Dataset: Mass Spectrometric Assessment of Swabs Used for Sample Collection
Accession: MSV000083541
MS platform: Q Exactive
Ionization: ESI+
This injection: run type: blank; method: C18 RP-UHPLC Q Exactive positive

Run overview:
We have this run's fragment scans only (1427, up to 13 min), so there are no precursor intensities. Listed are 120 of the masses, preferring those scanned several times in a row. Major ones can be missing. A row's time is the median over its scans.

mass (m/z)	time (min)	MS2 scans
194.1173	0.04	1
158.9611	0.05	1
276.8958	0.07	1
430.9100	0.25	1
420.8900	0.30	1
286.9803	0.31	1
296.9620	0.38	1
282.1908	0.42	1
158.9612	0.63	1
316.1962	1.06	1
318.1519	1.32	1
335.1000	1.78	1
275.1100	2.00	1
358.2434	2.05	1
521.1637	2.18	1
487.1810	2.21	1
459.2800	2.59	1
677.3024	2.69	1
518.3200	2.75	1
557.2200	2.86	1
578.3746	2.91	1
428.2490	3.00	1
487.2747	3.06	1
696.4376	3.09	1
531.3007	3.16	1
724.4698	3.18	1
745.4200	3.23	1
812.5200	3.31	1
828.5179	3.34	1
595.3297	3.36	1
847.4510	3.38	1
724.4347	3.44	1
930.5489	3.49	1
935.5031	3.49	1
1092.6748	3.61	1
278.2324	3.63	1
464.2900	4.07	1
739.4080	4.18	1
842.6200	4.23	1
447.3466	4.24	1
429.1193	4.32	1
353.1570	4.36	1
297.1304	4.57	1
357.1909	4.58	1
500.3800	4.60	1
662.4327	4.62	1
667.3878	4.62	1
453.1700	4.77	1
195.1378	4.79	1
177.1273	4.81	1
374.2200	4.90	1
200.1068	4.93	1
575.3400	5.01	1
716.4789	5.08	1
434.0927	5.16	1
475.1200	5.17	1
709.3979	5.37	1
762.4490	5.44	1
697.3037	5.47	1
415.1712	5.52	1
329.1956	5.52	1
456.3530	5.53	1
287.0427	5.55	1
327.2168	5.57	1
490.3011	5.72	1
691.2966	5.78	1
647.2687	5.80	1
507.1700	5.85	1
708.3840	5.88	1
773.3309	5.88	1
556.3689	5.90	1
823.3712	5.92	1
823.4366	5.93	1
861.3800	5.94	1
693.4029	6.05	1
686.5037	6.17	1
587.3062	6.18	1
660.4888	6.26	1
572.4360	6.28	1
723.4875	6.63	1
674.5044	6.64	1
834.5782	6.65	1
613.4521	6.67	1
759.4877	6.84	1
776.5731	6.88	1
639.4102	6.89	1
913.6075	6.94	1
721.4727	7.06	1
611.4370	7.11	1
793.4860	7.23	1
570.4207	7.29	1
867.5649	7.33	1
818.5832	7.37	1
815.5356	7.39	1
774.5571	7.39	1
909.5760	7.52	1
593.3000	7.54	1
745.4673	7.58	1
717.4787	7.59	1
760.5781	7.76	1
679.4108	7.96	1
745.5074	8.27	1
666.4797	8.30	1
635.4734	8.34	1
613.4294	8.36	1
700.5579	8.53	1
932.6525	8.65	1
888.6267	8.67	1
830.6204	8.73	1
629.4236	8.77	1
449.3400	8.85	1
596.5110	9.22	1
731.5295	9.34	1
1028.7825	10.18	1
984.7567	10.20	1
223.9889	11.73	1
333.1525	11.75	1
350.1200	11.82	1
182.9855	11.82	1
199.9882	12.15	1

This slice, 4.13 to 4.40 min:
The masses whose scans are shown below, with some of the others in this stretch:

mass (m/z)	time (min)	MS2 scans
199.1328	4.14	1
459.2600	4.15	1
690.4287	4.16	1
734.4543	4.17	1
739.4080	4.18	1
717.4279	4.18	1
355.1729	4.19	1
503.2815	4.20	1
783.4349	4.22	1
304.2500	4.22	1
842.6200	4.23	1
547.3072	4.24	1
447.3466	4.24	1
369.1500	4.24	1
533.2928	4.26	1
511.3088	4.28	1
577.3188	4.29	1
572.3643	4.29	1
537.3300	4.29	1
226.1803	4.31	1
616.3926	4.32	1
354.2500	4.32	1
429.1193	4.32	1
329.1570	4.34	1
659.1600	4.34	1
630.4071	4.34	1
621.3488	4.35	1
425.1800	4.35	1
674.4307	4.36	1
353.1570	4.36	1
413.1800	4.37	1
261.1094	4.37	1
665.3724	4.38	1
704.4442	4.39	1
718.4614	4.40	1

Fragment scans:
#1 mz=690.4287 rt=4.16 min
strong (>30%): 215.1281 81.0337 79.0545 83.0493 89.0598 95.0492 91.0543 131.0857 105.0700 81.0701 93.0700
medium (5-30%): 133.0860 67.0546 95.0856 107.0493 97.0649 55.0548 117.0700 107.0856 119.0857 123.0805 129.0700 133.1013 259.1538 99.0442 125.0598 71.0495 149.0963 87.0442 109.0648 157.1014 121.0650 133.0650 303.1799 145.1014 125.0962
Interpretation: Ion C31H64NO15+, likely [M+NH4]+ of C31H60O15; structure open. This scan alone may not settle the call.
Chance of each structure for C31H60O15 [M+NH4]+: O=C(O)CCCCCCCC(=O)OCCOCCOCCOCCOCCOCCOCCOCCOCCOCCOCCO (in silico) 16% | none of these 84%

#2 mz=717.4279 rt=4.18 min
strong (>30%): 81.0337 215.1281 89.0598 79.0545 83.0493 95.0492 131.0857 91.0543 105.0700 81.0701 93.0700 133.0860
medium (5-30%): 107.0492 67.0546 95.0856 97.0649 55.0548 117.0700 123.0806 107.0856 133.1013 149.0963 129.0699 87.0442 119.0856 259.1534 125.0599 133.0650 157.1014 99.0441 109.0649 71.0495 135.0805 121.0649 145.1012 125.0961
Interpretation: Low-mass fragments fit 131.0857 C10H11+, 105.0700 C8H9+, 91.0543 C7H7+, 89.0598 C4H9O2+, 79.0545 C6H7+. Tentative formulas, best first: C33H65O16+, score 0.12.

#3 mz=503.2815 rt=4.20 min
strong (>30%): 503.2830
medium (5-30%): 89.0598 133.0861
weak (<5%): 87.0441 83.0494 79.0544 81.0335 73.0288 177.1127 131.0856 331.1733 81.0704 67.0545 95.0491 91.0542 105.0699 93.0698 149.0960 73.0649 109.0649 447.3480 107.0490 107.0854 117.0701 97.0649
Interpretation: Low-mass fragments fit 131.0856 C10H11+, 89.0598 C4H9O2+, 87.0441 C4H7O2+, 79.0544 C6H7+, 73.0288 C3H5O2+.

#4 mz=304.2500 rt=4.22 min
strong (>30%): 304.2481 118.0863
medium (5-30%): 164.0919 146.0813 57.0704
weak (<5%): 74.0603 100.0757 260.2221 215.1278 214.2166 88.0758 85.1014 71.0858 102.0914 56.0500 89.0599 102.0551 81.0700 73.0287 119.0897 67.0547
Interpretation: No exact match. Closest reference: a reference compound, CCCCCCCCC(C)NC(C(=O)O)C(C)O ([M+H]+ 260.2220), shifted by +44.0262 (+C2H4O). So [M+H]+ of C16H33NO4. Treat the relationship as a lead only.

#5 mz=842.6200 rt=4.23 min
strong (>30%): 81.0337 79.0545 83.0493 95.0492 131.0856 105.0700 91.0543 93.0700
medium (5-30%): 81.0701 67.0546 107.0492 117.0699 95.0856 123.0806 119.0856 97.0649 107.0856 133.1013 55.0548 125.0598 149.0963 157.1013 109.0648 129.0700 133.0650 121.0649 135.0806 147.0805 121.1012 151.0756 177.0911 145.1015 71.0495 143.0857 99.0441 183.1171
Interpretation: Low-mass fragments fit 131.0856 C10H11+, 105.0700 C8H9+, 93.0700 C7H9+, 91.0543 C7H7+, 79.0545 C6H7+.

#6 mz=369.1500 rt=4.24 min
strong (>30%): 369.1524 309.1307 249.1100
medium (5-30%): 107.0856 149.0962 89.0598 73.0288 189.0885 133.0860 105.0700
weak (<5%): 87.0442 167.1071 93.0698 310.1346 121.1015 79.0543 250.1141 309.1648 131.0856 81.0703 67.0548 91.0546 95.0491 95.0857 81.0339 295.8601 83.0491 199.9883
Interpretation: Ion C16H26NaO8+, likely [M+Na]+ of C16H26O8; structure open.

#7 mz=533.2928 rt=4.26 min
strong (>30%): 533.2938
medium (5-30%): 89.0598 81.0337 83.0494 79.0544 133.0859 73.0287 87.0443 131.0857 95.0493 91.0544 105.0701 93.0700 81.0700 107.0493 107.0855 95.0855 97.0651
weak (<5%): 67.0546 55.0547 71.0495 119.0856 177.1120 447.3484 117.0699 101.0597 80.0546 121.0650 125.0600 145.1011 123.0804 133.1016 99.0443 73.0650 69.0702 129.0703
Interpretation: Formula C26H44O11 ([M+H]+), rings plus double bonds: 5. No structure assigned.

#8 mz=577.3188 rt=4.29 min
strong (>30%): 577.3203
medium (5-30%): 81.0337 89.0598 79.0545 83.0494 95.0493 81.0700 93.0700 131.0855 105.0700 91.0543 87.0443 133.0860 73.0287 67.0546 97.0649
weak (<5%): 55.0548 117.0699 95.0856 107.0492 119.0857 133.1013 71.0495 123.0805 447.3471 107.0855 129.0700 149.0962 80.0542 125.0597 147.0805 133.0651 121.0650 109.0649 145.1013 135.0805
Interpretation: [M+Na]+ of C26H50O12; best candidate, uncertain: O=C(CCCCCCCCC(=O)OCCOCCOCCOCCO)OCCOCCOCCOCCO. This ion alone may not settle the call.

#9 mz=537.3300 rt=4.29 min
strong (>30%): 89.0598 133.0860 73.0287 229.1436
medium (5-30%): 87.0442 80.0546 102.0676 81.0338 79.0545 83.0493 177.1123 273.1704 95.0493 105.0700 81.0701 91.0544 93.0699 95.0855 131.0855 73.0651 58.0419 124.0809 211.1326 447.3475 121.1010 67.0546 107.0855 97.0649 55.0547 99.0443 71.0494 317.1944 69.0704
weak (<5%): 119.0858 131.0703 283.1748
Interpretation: Comes out with scan 8, and together they fit one molecule, C26H50O12, as [M+Na]+ there and [M+H-H2O]+ here. Without that clue: Low-mass fragments fit 105.0700 C8H9+, 89.0598 C4H9O2+, 87.0442 C4H7O2+, 79.0545 C6H7+, 73.0287 C3H5O2+. Tentative formulas, best first: C26H49O11+, score 0.11.

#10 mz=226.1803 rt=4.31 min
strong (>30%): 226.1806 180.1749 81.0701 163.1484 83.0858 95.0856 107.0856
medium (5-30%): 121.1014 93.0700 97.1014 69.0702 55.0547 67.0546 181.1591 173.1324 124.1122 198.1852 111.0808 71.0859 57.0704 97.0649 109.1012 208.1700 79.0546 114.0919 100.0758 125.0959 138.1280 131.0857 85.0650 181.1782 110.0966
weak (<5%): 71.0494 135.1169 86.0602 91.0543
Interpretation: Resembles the [M+H-H2O]+ spectrum of FA 13:1;O2 (m/z 227.1642); the precursor differs by +HN -O. Ion formula C13H24NO2+. Suggests O replaced by NH (such as acid to amide). The scaffold is a hypothesis.

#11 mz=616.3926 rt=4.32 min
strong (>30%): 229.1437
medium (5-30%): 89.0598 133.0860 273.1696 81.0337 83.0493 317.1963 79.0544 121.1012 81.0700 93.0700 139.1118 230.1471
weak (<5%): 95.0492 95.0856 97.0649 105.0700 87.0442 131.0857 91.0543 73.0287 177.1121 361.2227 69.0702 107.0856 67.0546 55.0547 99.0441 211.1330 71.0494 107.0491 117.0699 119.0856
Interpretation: Ion C28H58NO13+, likely [M+NH4]+ of C28H54O13; structure open.
Chance of each structure for C28H54O13 [M+NH4]+: O=C(CCCCCCCCC(=O)OCCOCCOCCOCCOCCO)OCCOCCOCCOCCO (in silico) 9% | O=C(O)CCCCCCCCC(=O)OCCOCCOCCOCCOCCOCCOCCOCCOCCO (in silico) 7% | none of these 84%

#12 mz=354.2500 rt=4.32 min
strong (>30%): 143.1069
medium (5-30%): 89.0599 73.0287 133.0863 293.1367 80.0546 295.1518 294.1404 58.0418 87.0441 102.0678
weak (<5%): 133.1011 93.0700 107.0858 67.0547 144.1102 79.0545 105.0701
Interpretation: Ion C16H36NO7+, likely [M+NH4]+ of C16H32O7; structure open.

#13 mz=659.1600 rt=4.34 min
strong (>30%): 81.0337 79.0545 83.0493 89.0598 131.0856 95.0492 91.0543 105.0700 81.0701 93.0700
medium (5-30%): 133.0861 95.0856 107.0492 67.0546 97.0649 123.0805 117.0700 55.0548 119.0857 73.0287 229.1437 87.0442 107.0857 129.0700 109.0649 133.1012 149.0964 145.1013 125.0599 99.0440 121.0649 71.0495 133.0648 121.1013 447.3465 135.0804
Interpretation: Low-mass fragments fit 131.0856 C10H11+, 105.0700 C8H9+, 91.0543 C7H7+, 89.0598 C4H9O2+, 79.0545 C6H7+. Tentative formulas, best first: C31H31O16+, score 0.41.

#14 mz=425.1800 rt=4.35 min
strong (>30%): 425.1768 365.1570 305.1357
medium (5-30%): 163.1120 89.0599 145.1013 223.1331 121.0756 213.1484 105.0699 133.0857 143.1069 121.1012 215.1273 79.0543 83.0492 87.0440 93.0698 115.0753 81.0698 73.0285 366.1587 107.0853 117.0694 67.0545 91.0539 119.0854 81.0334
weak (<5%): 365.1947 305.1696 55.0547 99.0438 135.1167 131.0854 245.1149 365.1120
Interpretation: Ion C19H30NaO9+, likely [M+Na]+ of C19H30O9; structure open.

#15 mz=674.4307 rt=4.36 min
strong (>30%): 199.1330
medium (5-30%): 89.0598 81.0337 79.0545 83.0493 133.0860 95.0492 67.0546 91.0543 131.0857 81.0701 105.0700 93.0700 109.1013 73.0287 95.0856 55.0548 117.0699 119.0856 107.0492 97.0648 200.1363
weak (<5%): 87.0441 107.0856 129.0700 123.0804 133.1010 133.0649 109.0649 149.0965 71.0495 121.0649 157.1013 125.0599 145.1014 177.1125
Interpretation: Low-mass fragments fit 131.0857 C10H11+, 91.0543 C7H7+, 89.0598 C4H9O2+, 79.0545 C6H7+, 67.0546 C5H7+. Tentative formulas, best first: C31H64NO14+, score 0.08.

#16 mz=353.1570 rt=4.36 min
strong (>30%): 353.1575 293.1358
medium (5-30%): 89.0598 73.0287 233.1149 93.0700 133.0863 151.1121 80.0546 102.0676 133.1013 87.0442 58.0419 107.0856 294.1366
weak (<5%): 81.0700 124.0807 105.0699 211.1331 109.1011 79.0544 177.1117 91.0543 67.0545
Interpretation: Ion C16H26NaO7+, likely [M+Na]+ of C16H26O7; structure open.

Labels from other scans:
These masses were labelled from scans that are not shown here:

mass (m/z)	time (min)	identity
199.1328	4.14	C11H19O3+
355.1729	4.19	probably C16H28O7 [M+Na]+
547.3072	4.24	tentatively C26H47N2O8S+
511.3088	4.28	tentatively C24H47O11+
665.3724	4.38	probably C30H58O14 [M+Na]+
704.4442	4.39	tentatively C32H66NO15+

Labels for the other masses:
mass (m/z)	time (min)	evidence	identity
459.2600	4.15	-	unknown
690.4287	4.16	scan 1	probably C31H60O15 [M+NH4]+, in a PEG-type series, so probably a contaminant
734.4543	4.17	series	probably a PEG-type polymer or detergent, one of a series with steps of C2H4O
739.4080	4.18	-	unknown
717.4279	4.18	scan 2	unknown
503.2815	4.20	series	probably a PEG-type polymer or detergent, one of a series with steps of C2H4O
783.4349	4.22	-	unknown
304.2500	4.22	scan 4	probably C16H33NO4 [M+H]+
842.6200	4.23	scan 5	unknown
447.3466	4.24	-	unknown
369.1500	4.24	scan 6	probably C16H26O8 [M+Na]+
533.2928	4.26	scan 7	probably C26H44O11 [M+H]+
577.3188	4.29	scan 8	tentatively O=C(CCCCCCCCC(=O)OCCOCCOCCOCCO)OCCOCCOCCOCCO, C26H50O12 [M+Na]+, usually a lab contaminant
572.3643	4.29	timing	probably [M+NH4]+ of the molecule that gives 577.3188 (tentatively O=C(CCCCCCCCC(=O)OCCOCCOCCOCCO)OCCOCCOCCOCCO), usually a lab contaminant
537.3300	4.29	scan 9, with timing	probably [M+H-H2O]+ of the molecule that gives 577.3188 (tentatively O=C(CCCCCCCCC(=O)OCCOCCOCCOCCO)OCCOCCOCCOCCO), usually a lab contaminant
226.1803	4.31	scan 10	C13H24NO2+
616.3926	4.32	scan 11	probably C28H54O13 [M+NH4]+
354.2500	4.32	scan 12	probably C16H32O7 [M+NH4]+
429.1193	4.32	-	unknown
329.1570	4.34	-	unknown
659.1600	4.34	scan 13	unknown
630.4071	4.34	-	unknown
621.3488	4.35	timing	probably [M+Na]+ of the molecule that gives 616.3926 (C28H54O13)
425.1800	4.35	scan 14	probably C19H30O9 [M+Na]+
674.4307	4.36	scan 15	unknown
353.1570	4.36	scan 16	probably C16H26O7 [M+Na]+
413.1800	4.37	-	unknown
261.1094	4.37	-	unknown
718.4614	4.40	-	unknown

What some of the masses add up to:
- At 4.29 min, 3 masses probably come from one molecule, tentatively O=C(CCCCCCCCC(=O)OCCOCCOCCOCCO)OCCOCCOCCOCCO (C26H50O12), usually a lab contaminant: 577.3188 [M+Na]+, 572.3643 [M+NH4]+ and 537.3300 [M+H-H2O]+.
- At 4.32 min, 2 masses probably come from one molecule, C28H54O13: 616.3926 [M+NH4]+ and 621.3488 [M+Na]+.